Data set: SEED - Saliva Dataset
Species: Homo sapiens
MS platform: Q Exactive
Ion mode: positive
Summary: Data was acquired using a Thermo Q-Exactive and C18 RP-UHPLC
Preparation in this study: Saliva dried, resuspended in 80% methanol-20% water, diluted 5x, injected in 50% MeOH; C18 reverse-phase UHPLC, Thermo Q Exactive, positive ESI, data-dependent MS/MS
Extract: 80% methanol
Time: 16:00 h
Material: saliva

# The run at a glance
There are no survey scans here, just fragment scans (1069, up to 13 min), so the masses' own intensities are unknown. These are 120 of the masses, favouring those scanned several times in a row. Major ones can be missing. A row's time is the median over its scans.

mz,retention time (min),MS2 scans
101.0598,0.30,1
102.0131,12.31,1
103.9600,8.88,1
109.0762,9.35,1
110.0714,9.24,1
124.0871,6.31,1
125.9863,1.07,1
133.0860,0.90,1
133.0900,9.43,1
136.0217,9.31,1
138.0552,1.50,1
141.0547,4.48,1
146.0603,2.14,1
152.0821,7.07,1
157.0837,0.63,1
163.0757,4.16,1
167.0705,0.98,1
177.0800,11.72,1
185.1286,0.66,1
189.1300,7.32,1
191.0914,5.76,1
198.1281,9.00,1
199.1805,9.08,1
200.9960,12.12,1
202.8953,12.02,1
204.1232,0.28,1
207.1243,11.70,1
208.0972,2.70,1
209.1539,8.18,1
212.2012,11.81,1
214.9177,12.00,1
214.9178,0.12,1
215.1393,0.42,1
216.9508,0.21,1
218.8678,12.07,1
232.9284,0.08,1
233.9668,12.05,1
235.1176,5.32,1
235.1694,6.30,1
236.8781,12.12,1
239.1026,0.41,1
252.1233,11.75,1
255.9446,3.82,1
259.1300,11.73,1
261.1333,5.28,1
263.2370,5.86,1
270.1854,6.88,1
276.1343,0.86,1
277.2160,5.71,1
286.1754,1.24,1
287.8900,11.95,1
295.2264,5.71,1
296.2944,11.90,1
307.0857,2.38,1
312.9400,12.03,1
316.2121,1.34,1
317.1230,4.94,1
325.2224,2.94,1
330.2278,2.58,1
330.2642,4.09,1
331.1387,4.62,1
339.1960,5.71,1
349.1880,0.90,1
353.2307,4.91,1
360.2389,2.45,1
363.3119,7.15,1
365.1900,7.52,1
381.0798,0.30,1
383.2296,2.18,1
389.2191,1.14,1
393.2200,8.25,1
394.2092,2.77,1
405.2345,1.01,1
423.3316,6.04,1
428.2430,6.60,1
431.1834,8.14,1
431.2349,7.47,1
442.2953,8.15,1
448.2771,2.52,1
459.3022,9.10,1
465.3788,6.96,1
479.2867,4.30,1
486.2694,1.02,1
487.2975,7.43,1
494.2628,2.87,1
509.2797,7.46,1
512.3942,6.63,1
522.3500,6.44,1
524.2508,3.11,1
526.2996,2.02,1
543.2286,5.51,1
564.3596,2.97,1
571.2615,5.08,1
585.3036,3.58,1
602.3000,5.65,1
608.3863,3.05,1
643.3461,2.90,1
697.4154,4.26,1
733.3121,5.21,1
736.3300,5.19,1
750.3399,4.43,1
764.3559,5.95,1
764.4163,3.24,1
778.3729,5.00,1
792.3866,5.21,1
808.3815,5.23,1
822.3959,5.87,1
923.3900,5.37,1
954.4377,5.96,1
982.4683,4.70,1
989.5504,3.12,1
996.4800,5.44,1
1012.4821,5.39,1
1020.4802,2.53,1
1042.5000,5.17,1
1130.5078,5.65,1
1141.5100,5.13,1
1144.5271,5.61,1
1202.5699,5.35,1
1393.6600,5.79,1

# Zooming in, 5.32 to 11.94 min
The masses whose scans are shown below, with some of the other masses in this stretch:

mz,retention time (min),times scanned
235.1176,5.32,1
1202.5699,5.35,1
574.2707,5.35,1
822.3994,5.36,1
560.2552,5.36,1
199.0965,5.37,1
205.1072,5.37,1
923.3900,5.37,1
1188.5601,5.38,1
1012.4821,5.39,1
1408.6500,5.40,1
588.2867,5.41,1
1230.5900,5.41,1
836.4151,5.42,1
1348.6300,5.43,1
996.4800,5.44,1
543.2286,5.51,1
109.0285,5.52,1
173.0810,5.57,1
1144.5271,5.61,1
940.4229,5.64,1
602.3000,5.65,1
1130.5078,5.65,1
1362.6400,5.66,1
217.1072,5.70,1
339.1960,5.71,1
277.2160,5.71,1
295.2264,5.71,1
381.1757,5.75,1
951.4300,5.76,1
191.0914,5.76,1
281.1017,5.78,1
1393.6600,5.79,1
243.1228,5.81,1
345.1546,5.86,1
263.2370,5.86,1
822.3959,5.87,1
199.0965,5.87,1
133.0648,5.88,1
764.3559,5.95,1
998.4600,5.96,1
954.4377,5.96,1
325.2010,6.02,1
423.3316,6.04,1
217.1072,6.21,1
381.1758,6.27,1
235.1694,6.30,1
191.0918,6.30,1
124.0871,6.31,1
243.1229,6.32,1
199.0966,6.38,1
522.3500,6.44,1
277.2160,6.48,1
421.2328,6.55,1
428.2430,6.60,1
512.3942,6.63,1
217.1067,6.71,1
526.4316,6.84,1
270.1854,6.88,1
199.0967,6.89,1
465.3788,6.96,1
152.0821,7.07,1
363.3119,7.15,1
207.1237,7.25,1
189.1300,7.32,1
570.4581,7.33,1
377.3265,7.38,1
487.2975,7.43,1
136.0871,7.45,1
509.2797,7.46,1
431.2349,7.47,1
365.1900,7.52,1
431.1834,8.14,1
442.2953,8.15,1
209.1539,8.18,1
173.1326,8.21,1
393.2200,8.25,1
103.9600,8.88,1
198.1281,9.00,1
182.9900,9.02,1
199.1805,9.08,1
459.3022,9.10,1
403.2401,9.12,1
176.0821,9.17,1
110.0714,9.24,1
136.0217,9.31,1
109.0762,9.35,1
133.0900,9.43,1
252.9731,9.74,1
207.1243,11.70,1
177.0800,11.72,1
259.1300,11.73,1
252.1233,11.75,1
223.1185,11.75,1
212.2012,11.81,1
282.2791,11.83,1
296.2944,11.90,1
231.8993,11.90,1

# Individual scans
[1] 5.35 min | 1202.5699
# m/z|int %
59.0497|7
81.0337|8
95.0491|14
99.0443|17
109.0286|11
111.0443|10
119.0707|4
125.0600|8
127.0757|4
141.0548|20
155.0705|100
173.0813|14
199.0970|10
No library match. Formula: undetermined. Low-mass fragments fit 155.0705 C8H11O3+, 141.0548 C7H9O3+, 125.0600 C7H9O2+, 111.0443 C6H7O2+, 109.0286 C6H5O2+, 99.0443 C5H7O2+, 95.0491 C6H7O+, 81.0337 C5H5O+, 59.0497 C3H7O+.

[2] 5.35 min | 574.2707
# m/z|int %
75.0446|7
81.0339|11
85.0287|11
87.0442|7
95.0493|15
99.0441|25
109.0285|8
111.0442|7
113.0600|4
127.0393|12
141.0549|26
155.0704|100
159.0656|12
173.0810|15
C23H44NO15+; most likely C23H40O15 as [M+NH4]+. No structure assigned. Estimated probability 0.81.
Fragment ions: 173.0810 C8H13O4+ | 159.0656 C7H11O4+ | 155.0704 C8H11O3+ | 141.0549 C7H9O3+ | 127.0393 C6H7O3+ | 113.0600 C6H9O2+ | 111.0442 C6H7O2+ | 109.0285 C6H5O2+ | 99.0441 C5H7O2+ | 95.0493 C6H7O+ | 87.0442 C4H7O2+ | 85.0287 C4H5O2+ | 81.0339 C5H5O+ | 75.0446 C3H7O2+

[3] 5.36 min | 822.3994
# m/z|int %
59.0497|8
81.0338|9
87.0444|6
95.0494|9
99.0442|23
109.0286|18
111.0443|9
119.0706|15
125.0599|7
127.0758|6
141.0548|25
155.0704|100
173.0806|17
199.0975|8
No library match. Formula: undetermined. Low-mass fragments fit 155.0704 C8H11O3+, 141.0548 C7H9O3+, 127.0758 C7H11O2+, 125.0599 C7H9O2+, 119.0706 C5H11O3+, 111.0443 C6H7O2+, 109.0286 C6H5O2+, 99.0442 C5H7O2+, 95.0494 C6H7O+, 87.0444 C4H7O2+, 81.0338 C5H5O+, 59.0497 C3H7O+.

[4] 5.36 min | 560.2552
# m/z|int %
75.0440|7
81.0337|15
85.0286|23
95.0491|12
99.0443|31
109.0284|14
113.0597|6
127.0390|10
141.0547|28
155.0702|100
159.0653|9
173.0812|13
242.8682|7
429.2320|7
C22H42NO15+; most likely C22H38O15 as [M+NH4]+. No structure assigned. Estimated probability 0.86.
Fragment ions: 429.2320 C18H37O11+ (C4H5NO4 lost) | 173.0812 C8H13O4+ | 159.0653 C7H11O4+ | 155.0702 C8H11O3+ | 141.0547 C7H9O3+ | 127.0390 C6H7O3+ | 113.0597 C6H9O2+ | 109.0284 C6H5O2+ | 99.0443 C5H7O2+ | 95.0491 C6H7O+ | 85.0286 C4H5O2+ | 81.0337 C5H5O+ | 75.0440 C3H7O2+

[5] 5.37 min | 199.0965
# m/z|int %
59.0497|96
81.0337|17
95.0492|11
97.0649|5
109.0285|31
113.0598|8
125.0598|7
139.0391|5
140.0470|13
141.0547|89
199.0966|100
Ion formula C10H15O4+; adduct and structure open. Estimated probability 0.99.
Fragment ions: 199.0966 C10H15O4+ (precursor) | 141.0547 C7H9O3+ (C3H6O lost) | 140.0470 C7H8O3+• | 139.0391 C7H7O3+ (C3H8O lost) | 125.0598 C7H9O2+ (C3H6O2 lost) | 113.0598 C6H9O2+ (C4H6O2 lost) | 109.0285 C6H5O2+ (C4H10O2 lost) | 97.0649 C6H9O+ (C4H6O3 lost) | 95.0492 C6H7O+ (C4H8O3 lost) | 81.0337 C5H5O+ (C5H10O3 lost) | 59.0497 C3H7O+ (C7H8O3 lost)

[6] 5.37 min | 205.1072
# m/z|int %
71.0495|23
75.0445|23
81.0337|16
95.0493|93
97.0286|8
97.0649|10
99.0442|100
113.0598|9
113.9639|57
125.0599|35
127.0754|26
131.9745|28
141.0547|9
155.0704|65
Ion formula C9H17O5+; adduct and structure open. Estimated probability 0.99.
Fragment ions: 155.0704 C8H11O3+ | 141.0547 C7H9O3+ | 127.0754 C7H11O2+ (C2H6O3 lost) | 125.0599 C7H9O2+ | 113.0598 C6H9O2+ (C3H8O3 lost) | 99.0442 C5H7O2+ (C4H10O3 lost) | 97.0649 C6H9O+ (C3H8O4 lost) | 97.0286 C5H5O2+ | 95.0493 C6H7O+ | 81.0337 C5H5O+ | 75.0445 C3H7O2+ (C6H10O3 lost) | 71.0495 C4H7O+ (C5H10O4 lost)

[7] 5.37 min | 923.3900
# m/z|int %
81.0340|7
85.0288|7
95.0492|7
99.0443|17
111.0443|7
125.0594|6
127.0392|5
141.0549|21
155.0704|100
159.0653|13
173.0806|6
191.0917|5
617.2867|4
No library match. Formula: undetermined. Low-mass fragments fit 155.0704 C8H11O3+, 141.0549 C7H9O3+, 127.0392 C6H7O3+, 111.0443 C6H7O2+, 99.0443 C5H7O2+, 95.0492 C6H7O+, 85.0288 C4H5O2+, 81.0340 C5H5O+.

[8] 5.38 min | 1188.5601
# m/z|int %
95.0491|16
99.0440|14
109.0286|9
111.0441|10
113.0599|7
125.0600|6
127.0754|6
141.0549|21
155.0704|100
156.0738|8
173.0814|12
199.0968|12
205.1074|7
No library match. Formula: undetermined. Low-mass fragments fit 155.0704 C8H11O3+, 141.0549 C7H9O3+, 127.0754 C7H11O2+, 125.0600 C7H9O2+, 113.0599 C6H9O2+, 111.0441 C6H7O2+, 109.0286 C6H5O2+, 99.0440 C5H7O2+, 95.0491 C6H7O+.

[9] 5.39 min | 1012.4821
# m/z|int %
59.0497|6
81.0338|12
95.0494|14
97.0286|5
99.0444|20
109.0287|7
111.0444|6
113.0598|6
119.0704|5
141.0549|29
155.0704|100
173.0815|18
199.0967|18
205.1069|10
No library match. Formula: undetermined. Low-mass fragments fit 155.0704 C8H11O3+, 141.0549 C7H9O3+, 119.0704 C5H11O3+, 113.0598 C6H9O2+, 111.0444 C6H7O2+, 109.0287 C6H5O2+, 99.0444 C5H7O2+, 95.0494 C6H7O+, 81.0338 C5H5O+, 59.0497 C3H7O+.

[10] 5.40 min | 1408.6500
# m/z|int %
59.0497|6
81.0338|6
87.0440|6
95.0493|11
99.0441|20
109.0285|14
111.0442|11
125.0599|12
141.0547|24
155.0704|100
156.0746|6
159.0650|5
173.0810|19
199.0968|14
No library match. Formula: undetermined. Low-mass fragments fit 155.0704 C8H11O3+, 141.0547 C7H9O3+, 125.0599 C7H9O2+, 111.0442 C6H7O2+, 109.0285 C6H5O2+, 99.0441 C5H7O2+, 95.0493 C6H7O+, 87.0440 C4H7O2+, 81.0338 C5H5O+, 59.0497 C3H7O+.

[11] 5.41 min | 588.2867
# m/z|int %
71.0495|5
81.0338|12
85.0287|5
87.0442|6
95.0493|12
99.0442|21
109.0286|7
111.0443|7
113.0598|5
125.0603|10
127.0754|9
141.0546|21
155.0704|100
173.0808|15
Tentative composition C24H46NO15+. Estimated probability 0.67.
Fragment ions: 173.0808 C8H13O4+ | 155.0704 C8H11O3+ | 141.0546 C7H9O3+ | 127.0754 C7H11O2+ | 125.0603 C7H9O2+ | 113.0598 C6H9O2+ | 111.0443 C6H7O2+ | 109.0286 C6H5O2+ | 99.0442 C5H7O2+ | 95.0493 C6H7O+ | 87.0442 C4H7O2+ | 85.0287 C4H5O2+ | 81.0338 C5H5O+ | 71.0495 C4H7O+

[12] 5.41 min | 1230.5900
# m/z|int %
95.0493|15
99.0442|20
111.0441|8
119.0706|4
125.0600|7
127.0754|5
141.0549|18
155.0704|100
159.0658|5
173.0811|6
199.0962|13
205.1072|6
Tentative composition C59H92NO26+. Estimated probability 0.69.
Fragment ions: 205.1072 C9H17O5+ | 199.0962 C10H15O4+ | 173.0811 C8H13O4+ | 159.0658 C7H11O4+ | 155.0704 C8H11O3+ | 141.0549 C7H9O3+ | 127.0754 C7H11O2+ | 125.0600 C7H9O2+ | 119.0706 C5H11O3+ | 111.0441 C6H7O2+ | 99.0442 C5H7O2+ | 95.0493 C6H7O+

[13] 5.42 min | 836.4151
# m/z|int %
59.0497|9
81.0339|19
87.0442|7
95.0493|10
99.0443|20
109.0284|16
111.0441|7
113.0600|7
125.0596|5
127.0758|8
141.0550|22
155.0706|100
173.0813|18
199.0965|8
Tentative composition C37H58N9O13+. This spectrum alone may not be enough to confirm it. Estimated probability 0.52.
Fragment ions: 199.0965 C10H15O4+ | 173.0813 C8H13O4+ | 155.0706 C8H11O3+ | 141.0550 C7H9O3+ | 127.0758 C7H11O2+ | 125.0596 C7H9O2+ | 113.0600 C6H9O2+ | 111.0441 C6H7O2+ | 109.0284 C6H5O2+ | 99.0443 C5H7O2+ | 95.0493 C6H7O+ | 87.0442 C4H7O2+ | 81.0339 C5H5O+ | 59.0497 C3H7O+

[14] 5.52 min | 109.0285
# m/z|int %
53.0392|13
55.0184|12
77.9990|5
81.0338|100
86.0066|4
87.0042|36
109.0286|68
Ion formula C6H5O2+; adduct and structure open. Estimated probability 1.00.
Fragment ions: 109.0286 C6H5O2+ (precursor) | 81.0338 C5H5O+ (CO lost) | 55.0184 C3H3O+ (C3H2O lost) | 53.0392 C4H5+ (C2O2 lost)
Candidates, with the chance of each: 1,4-benzoquinone, O=C1C=CC(=O)C=C1 as [M+H]+ (0.27) | 5-Hydroxymethyl-2-furancarboxaldehyde, O=Cc1ccc(CO)o1 as [M+H-H2O]+ (0.10) | 1,2-Benzoquinone, O=C1C=CC=CC1=O as [M+H]+ (0.06) | none of these (0.57)

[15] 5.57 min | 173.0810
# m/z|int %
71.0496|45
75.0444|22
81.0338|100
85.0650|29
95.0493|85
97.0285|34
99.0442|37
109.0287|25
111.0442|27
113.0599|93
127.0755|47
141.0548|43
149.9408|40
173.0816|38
Ion formula C8H13O4+; adduct and structure open. Estimated probability 1.00.
Fragment ions: 173.0816 C8H13O4+ (precursor) | 141.0548 C7H9O3+ (CH4O lost) | 127.0755 C7H11O2+ (CH2O2 lost) | 113.0599 C6H9O2+ (C2H4O2 lost) | 111.0442 C6H7O2+ (C2H6O2 lost) | 109.0287 C6H5O2+ | 99.0442 C5H7O2+ (C3H6O2 lost) | 97.0285 C5H5O2+ (C3H8O2 lost) | 95.0493 C6H7O+ (C2H6O3 lost) | 85.0650 C5H9O+ (C3H4O3 lost) | 81.0338 C5H5O+ (C3H8O3 lost) | 75.0444 C3H7O2+ (C5H6O2 lost) | 71.0496 C4H7O+ (C4H6O3 lost)

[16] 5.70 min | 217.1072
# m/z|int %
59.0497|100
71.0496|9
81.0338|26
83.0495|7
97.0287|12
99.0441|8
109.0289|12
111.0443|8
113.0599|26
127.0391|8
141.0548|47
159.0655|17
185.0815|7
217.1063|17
Ion formula C10H17O5+; adduct and structure open. Estimated probability 0.93.
Fragment ions: 217.1063 C10H17O5+ (precursor) | 185.0815 C9H13O4+ (CH4O lost) | 159.0655 C7H11O4+ (C3H6O lost) | 141.0548 C7H9O3+ (C3H8O2 lost) | 127.0391 C6H7O3+ (C4H10O2 lost) | 113.0599 C6H9O2+ (C4H8O3 lost) | 111.0443 C6H7O2+ (C4H10O3 lost) | 109.0289 C6H5O2+ | 99.0441 C5H7O2+ (C5H10O3 lost) | 97.0287 C5H5O2+ (C5H12O3 lost) | 83.0495 C5H7O+ (C5H10O4 lost) | 81.0338 C5H5O+ (C5H12O4 lost) | 71.0496 C4H7O+ (C6H10O4 lost) | 59.0497 C3H7O+ (C7H10O4 lost)

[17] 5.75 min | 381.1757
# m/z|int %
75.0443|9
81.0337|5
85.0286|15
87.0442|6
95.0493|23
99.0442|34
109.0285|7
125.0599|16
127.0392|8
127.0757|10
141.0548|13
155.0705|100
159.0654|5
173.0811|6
Ion formula C16H29O10+; adduct and structure open. Estimated probability 0.98.
Fragment ions: 173.0811 C8H13O4+ | 159.0654 C7H11O4+ | 155.0705 C8H11O3+ | 141.0548 C7H9O3+ | 127.0757 C7H11O2+ | 127.0392 C6H7O3+ | 125.0599 C7H9O2+ | 109.0285 C6H5O2+ | 99.0442 C5H7O2+ | 95.0493 C6H7O+ | 87.0442 C4H7O2+ | 85.0286 C4H5O2+ | 81.0337 C5H5O+ | 75.0443 C3H7O2+

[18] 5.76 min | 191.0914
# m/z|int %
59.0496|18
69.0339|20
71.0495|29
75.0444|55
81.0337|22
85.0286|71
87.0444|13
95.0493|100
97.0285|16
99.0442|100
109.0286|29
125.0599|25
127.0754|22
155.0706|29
Ion formula C8H15O5+; adduct and structure open. Estimated probability 1.00.
Fragment ions: 155.0706 C8H11O3+ (2 H2O lost) | 127.0754 C7H11O2+ (CH2O2 + H2O lost) | 125.0599 C7H9O2+ | 109.0286 C6H5O2+ | 99.0442 C5H7O2+ (C3H8O3 lost) | 97.0285 C5H5O2+ | 95.0493 C6H7O+ | 87.0444 C4H7O2+ (C4H8O3 lost) | 85.0286 C4H5O2+ (C4H10O3 lost) | 81.0337 C5H5O+ | 75.0444 C3H7O2+ (C5H8O3 lost) | 71.0495 C4H7O+ (C4H8O4 lost) | 69.0339 C4H5O+ (C4H10O4 lost) | 59.0496 C3H7O+ (C5H8O4 lost)
Candidates, with the chance of each: 2,3-dimethoxy-6,8-dioxabicyclo[3.2.1]octan-4-ol, COC1C2COC(O2)C(O)C1OC as [M+H]+ (0.10) | COCC1OC(O)C(OC)C(O)C1O as [M+H-H2O]+ (0.09) | none of these (0.81)

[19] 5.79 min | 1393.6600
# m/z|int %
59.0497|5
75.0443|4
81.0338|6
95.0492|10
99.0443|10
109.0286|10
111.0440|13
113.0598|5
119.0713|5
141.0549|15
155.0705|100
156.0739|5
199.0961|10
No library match. Formula: undetermined. Low-mass fragments fit 155.0705 C8H11O3+, 141.0549 C7H9O3+, 111.0440 C6H7O2+, 109.0286 C6H5O2+, 99.0443 C5H7O2+, 95.0492 C6H7O+, 81.0338 C5H5O+.

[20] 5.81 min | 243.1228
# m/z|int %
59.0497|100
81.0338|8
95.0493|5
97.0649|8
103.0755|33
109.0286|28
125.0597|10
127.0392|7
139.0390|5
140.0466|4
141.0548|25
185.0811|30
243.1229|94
Ion formula C12H19O5+; adduct and structure open. Estimated probability 0.99.
Fragment ions: 243.1229 C12H19O5+ (precursor) | 185.0811 C9H13O4+ (C3H6O lost) | 141.0548 C7H9O3+ (C5H10O2 lost) | 139.0390 C7H7O3+ (C5H12O2 lost) | 127.0392 C6H7O3+ (C6H12O2 lost) | 125.0597 C7H9O2+ (C5H10O3 lost) | 109.0286 C6H5O2+ (C6H14O3 lost) | 103.0755 C5H11O2+ (C7H8O3 lost) | 97.0649 C6H9O+ (C6H10O4 lost) | 95.0493 C6H7O+ (C6H12O4 lost) | 81.0338 C5H5O+ (C7H14O4 lost) | 59.0497 C3H7O+ (C9H12O4 lost)

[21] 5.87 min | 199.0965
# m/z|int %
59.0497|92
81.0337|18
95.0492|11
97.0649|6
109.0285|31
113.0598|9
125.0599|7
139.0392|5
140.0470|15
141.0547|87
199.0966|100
Ion formula C10H15O4+; adduct and structure open. Estimated probability 0.99.
Fragment ions: 199.0966 C10H15O4+ (precursor) | 141.0547 C7H9O3+ (C3H6O lost) | 140.0470 C7H8O3+• | 139.0392 C7H7O3+ (C3H8O lost) | 125.0599 C7H9O2+ (C3H6O2 lost) | 113.0598 C6H9O2+ (C4H6O2 lost) | 109.0285 C6H5O2+ (C4H10O2 lost) | 97.0649 C6H9O+ (C4H6O3 lost) | 95.0492 C6H7O+ (C4H8O3 lost) | 81.0337 C5H5O+ (C5H10O3 lost) | 59.0497 C3H7O+ (C7H8O3 lost)

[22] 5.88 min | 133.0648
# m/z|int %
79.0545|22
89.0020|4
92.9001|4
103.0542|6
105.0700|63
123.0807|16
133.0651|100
Ion formula C9H9O+; adduct and structure open. Estimated probability 1.00. Class: Benzene and substituted derivatives.
Fragment ions: 133.0651 C9H9O+ (precursor) | 105.0700 C8H9+ (CO lost) | 103.0542 C8H7+ (CH2O lost) | 79.0545 C6H7+ (C3H2O lost)

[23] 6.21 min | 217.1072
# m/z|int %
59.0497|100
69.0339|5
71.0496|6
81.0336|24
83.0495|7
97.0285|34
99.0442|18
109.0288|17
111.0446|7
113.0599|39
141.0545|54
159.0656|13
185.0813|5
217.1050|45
Ion formula C10H17O5+; adduct and structure open. Estimated probability 0.93.
Fragment ions: 217.1050 C10H17O5+ (precursor) | 185.0813 C9H13O4+ (CH4O lost) | 159.0656 C7H11O4+ (C3H6O lost) | 141.0545 C7H9O3+ (C3H8O2 lost) | 113.0599 C6H9O2+ (C4H8O3 lost) | 111.0446 C6H7O2+ (C4H10O3 lost) | 109.0288 C6H5O2+ | 99.0442 C5H7O2+ (C5H10O3 lost) | 97.0285 C5H5O2+ (C5H12O3 lost) | 83.0495 C5H7O+ (C5H10O4 lost) | 81.0336 C5H5O+ (C5H12O4 lost) | 71.0496 C4H7O+ (C6H10O4 lost) | 69.0339 C4H5O+ (C6H12O4 lost) | 59.0497 C3H7O+ (C7H10O4 lost)

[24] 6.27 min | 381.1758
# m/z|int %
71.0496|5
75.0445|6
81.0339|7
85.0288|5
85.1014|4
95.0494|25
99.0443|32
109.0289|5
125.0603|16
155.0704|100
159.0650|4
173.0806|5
Ion formula C16H29O10+; adduct and structure open. Estimated probability 0.98.
Fragment ions: 173.0806 C8H13O4+ | 159.0650 C7H11O4+ | 155.0704 C8H11O3+ | 125.0603 C7H9O2+ | 109.0289 C6H5O2+ | 99.0443 C5H7O2+ | 95.0494 C6H7O+ | 85.1014 C6H13+ | 85.0288 C4H5O2+ | 81.0339 C5H5O+ | 75.0445 C3H7O2+ | 71.0496 C4H7O+

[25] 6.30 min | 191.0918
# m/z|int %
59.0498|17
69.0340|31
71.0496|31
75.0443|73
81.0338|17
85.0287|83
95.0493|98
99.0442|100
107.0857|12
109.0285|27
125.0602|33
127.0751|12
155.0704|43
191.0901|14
Ion formula C8H15O5+; adduct and structure open. Estimated probability 1.00.
Fragment ions: 191.0901 C8H15O5+ (precursor) | 155.0704 C8H11O3+ (2 H2O lost) | 127.0751 C7H11O2+ (CH2O2 + H2O lost) | 125.0602 C7H9O2+ | 109.0285 C6H5O2+ | 99.0442 C5H7O2+ (C3H8O3 lost) | 95.0493 C6H7O+ | 85.0287 C4H5O2+ (C4H10O3 lost) | 81.0338 C5H5O+ | 75.0443 C3H7O2+ (C5H8O3 lost) | 71.0496 C4H7O+ (C4H8O4 lost) | 69.0340 C4H5O+ (C4H10O4 lost) | 59.0498 C3H7O+ (C5H8O4 lost)
Candidates, with the chance of each: 2,3-dimethoxy-6,8-dioxabicyclo[3.2.1]octan-4-ol, COC1C2COC(O2)C(O)C1OC as [M+H]+ (0.10) | COCC1OC(O)C(OC)C(O)C1O as [M+H-H2O]+ (0.09) | none of these (0.81)

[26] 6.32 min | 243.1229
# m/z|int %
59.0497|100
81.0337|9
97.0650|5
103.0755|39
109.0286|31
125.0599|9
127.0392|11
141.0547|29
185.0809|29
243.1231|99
Ion formula C12H19O5+; adduct and structure open. Estimated probability 0.99.
Fragment ions: 243.1231 C12H19O5+ (precursor) | 185.0809 C9H13O4+ (C3H6O lost) | 141.0547 C7H9O3+ (C5H10O2 lost) | 127.0392 C6H7O3+ (C6H12O2 lost) | 125.0599 C7H9O2+ (C5H10O3 lost) | 109.0286 C6H5O2+ (C6H14O3 lost) | 103.0755 C5H11O2+ (C7H8O3 lost) | 97.0650 C6H9O+ (C6H10O4 lost) | 81.0337 C5H5O+ (C7H14O4 lost) | 59.0497 C3H7O+ (C9H12O4 lost)

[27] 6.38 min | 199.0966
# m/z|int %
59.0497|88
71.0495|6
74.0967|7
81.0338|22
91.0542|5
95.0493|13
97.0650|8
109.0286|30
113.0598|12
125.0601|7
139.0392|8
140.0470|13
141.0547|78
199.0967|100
Ion formula C10H15O4+; adduct and structure open. Estimated probability 0.99.
Fragment ions: 199.0967 C10H15O4+ (precursor) | 141.0547 C7H9O3+ (C3H6O lost) | 140.0470 C7H8O3+• | 139.0392 C7H7O3+ (C3H8O lost) | 125.0601 C7H9O2+ (C3H6O2 lost) | 113.0598 C6H9O2+ (C4H6O2 lost) | 109.0286 C6H5O2+ (C4H10O2 lost) | 97.0650 C6H9O+ (C4H6O3 lost) | 95.0493 C6H7O+ (C4H8O3 lost) | 91.0542 C7H7+ (C3H8O4 lost) | 81.0338 C5H5O+ (C5H10O3 lost) | 71.0495 C4H7O+ (C6H8O3 lost) | 59.0497 C3H7O+ (C7H8O3 lost)

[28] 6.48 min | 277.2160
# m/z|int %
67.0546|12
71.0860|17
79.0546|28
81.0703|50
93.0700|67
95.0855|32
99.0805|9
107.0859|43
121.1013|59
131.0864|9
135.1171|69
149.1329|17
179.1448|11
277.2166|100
Ion formula C18H29O2+; adduct and structure open. Estimated probability 1.00. Class: Fatty Acyls.
Fragment ions: 277.2166 C18H29O2+ (precursor) | 149.1329 C11H17+ (C7H12O2 lost) | 135.1171 C10H15+ (C8H14O2 lost) | 131.0864 C10H11+ (C8H18O2 lost) | 121.1013 C9H13+ (C9H16O2 lost) | 107.0859 C8H11+ (C10H18O2 lost) | 99.0805 C6H11O+ (C12H18O lost) | 95.0855 C7H11+ (C11H18O2 lost) | 93.0700 C7H9+ (C11H20O2 lost) | 81.0703 C6H9+ (C12H20O2 lost) | 79.0546 C6H7+ (C12H22O2 lost) | 71.0860 C5H11+ | 67.0546 C5H7+

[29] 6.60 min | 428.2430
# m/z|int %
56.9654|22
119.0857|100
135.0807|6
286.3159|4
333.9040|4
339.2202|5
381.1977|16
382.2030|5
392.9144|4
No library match. Formula candidates: C25H34NO5+, score 0.26. Low-mass fragments fit 135.0807 C9H11O+, 119.0857 C9H11+.

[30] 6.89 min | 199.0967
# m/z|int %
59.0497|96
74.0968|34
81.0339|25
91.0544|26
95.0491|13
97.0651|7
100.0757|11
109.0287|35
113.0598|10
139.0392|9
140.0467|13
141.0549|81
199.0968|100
Ion formula C10H15O4+; adduct and structure open. Estimated probability 0.99.
Fragment ions: 199.0968 C10H15O4+ (precursor) | 141.0549 C7H9O3+ (C3H6O lost) | 140.0467 C7H8O3+• | 139.0392 C7H7O3+ (C3H8O lost) | 113.0598 C6H9O2+ (C4H6O2 lost) | 109.0287 C6H5O2+ (C4H10O2 lost) | 97.0651 C6H9O+ (C4H6O3 lost) | 95.0491 C6H7O+ (C4H8O3 lost) | 91.0544 C7H7+ (C3H8O4 lost) | 81.0339 C5H5O+ (C5H10O3 lost) | 59.0497 C3H7O+ (C7H8O3 lost)

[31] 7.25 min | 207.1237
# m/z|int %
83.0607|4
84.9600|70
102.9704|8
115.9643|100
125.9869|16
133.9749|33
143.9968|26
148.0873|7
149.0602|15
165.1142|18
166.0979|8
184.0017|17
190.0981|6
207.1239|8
Tentative composition C10H15N4O+. This spectrum alone may not be enough to confirm it. Some main peaks are unassigned, so the spectrum may be mixed.

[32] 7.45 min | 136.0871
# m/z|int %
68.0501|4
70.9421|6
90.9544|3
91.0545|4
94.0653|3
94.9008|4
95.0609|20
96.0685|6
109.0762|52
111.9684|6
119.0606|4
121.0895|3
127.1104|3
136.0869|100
Ion formula C7H10N3+; adduct and structure open. Estimated probability 1.00.
Fragment ions: 136.0869 C7H10N3+ (precursor) | 119.0606 C7H7N2+ (NH3 lost) | 109.0762 C6H9N2+ (HCN lost) | 95.0609 C5H7N2+ (C2H3N lost) | 94.0653 C6H8N+ (CH2N2 lost) | 68.0501 C4H6N+ (C3H4N2 lost)

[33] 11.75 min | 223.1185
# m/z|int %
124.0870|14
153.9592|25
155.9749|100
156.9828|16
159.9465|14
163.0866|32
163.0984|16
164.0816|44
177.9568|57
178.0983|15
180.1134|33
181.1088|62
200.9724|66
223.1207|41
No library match. Formula: undetermined. Neutral losses: C2H2O to 181.1088, HNCO to 180.1134, C2H4O2 to 163.0984. Low-mass fragments fit 124.0870 C6H10N3+.

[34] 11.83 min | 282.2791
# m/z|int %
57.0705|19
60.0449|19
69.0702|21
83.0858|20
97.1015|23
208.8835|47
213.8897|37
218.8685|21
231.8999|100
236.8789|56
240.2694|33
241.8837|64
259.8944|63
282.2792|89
Ion formula C18H36NO+; adduct and structure open. A better scan would help confirm this. Some main peaks are unassigned, so the spectrum may be mixed.

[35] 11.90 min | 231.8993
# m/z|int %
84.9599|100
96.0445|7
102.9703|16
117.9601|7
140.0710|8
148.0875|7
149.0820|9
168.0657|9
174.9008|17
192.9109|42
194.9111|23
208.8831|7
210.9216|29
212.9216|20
Reads as inorganic or metal-containing ion. Estimated probability 0.80.

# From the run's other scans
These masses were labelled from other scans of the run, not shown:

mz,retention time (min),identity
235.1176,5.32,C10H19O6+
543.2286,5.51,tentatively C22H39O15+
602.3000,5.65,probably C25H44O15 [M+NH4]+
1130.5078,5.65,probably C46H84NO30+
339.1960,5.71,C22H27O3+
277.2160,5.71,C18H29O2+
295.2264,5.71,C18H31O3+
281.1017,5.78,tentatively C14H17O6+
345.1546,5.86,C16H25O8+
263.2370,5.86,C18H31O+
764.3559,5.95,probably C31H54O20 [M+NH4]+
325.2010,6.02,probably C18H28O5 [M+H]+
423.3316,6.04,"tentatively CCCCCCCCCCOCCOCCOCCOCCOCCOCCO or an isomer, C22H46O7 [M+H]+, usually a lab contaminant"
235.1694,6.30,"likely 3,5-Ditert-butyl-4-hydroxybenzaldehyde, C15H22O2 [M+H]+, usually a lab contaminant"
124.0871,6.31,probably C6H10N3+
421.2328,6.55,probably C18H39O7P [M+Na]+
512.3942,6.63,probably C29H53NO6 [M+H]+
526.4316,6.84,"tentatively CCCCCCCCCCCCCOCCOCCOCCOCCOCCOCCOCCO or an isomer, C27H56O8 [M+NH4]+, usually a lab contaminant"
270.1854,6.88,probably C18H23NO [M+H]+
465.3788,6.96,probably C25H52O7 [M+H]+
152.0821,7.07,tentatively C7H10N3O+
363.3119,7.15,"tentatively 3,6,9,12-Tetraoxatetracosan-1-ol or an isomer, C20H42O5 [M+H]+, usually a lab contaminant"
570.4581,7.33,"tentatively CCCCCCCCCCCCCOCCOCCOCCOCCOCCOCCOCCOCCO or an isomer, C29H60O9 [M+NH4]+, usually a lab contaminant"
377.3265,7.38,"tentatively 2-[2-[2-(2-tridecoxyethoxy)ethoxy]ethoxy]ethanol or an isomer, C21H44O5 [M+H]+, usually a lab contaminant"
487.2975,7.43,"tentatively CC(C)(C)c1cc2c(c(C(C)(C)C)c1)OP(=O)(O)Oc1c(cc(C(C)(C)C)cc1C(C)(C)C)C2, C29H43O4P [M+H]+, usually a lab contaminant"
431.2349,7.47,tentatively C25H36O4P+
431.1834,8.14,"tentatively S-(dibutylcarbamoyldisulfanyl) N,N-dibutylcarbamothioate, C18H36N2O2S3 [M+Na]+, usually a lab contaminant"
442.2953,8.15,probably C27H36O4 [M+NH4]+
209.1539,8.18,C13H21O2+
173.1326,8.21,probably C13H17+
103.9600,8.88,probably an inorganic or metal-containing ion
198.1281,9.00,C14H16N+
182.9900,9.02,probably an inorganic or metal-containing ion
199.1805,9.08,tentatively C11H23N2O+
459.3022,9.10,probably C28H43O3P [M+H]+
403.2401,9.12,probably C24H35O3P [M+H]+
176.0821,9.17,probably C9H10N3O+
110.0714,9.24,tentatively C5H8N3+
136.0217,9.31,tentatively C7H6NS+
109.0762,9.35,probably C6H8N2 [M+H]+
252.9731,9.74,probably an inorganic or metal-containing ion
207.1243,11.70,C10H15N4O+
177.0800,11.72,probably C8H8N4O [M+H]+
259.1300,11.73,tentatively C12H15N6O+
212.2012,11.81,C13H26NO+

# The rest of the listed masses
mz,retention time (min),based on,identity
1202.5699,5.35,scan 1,not assigned
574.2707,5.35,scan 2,probably C23H40O15 [M+NH4]+
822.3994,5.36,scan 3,not assigned
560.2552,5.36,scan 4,probably C22H38O15 [M+NH4]+
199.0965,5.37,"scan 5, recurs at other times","C10H15O4+ (perhaps background, or a peak's tail)"
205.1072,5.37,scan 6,C9H17O5+
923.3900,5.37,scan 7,not assigned
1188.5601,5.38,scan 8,not assigned
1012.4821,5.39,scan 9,not assigned
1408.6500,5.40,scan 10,not assigned
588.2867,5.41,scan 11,tentatively C24H46NO15+
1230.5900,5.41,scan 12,tentatively C59H92NO26+
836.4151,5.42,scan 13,tentatively C37H58N9O13+
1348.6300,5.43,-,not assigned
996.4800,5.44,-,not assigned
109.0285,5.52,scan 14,C6H5O2+
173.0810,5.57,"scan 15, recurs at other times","C8H13O4+ (perhaps background, or a peak's tail)"
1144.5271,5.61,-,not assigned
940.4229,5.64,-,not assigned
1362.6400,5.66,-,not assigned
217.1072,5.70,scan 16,C10H17O5+
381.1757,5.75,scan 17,C16H29O10+
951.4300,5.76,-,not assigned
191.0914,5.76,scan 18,C8H15O5+
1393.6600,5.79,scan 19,not assigned
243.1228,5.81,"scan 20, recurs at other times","C12H19O5+ (perhaps background, or a peak's tail)"
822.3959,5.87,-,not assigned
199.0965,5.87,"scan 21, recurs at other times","C10H15O4+ (perhaps background, or a peak's tail)"
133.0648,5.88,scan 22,C9H9O+
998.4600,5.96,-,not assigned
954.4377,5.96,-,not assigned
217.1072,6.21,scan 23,C10H17O5+
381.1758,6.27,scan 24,C16H29O10+
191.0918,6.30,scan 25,C8H15O5+
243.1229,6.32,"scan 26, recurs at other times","C12H19O5+ (perhaps background, or a peak's tail)"
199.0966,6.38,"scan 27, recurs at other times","C10H15O4+ (perhaps background, or a peak's tail)"
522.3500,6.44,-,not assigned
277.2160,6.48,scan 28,C18H29O2+
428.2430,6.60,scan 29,not assigned
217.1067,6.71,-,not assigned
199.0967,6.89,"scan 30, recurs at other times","C10H15O4+ (perhaps background, or a peak's tail)"
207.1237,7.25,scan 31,tentatively C10H15N4O+ (the spectrum may be mixed)
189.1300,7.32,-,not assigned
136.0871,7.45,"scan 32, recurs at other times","C7H10N3+ (perhaps background, or a peak's tail)"
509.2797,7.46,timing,"probably [M+Na]+ of the molecule that gives 487.2975 (C29H43O4P), usually a lab contaminant"
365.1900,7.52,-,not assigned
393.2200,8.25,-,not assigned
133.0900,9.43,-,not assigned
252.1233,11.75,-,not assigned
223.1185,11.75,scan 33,not assigned
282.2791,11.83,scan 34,probably C18H36NO+ (the spectrum may be mixed)
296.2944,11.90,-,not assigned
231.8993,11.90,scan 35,probably an inorganic or metal-containing ion

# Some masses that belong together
- At 7.43 min, 2 masses probably come from one molecule, tentatively CC(C)(C)c1cc2c(c(C(C)(C)C)c1)OP(=O)(O)Oc1c(cc(C(C)(C)C)cc1C(C)(C)C)C2 (C29H43O4P), usually a lab contaminant: 487.2975 [M+H]+ and 509.2797 [M+Na]+.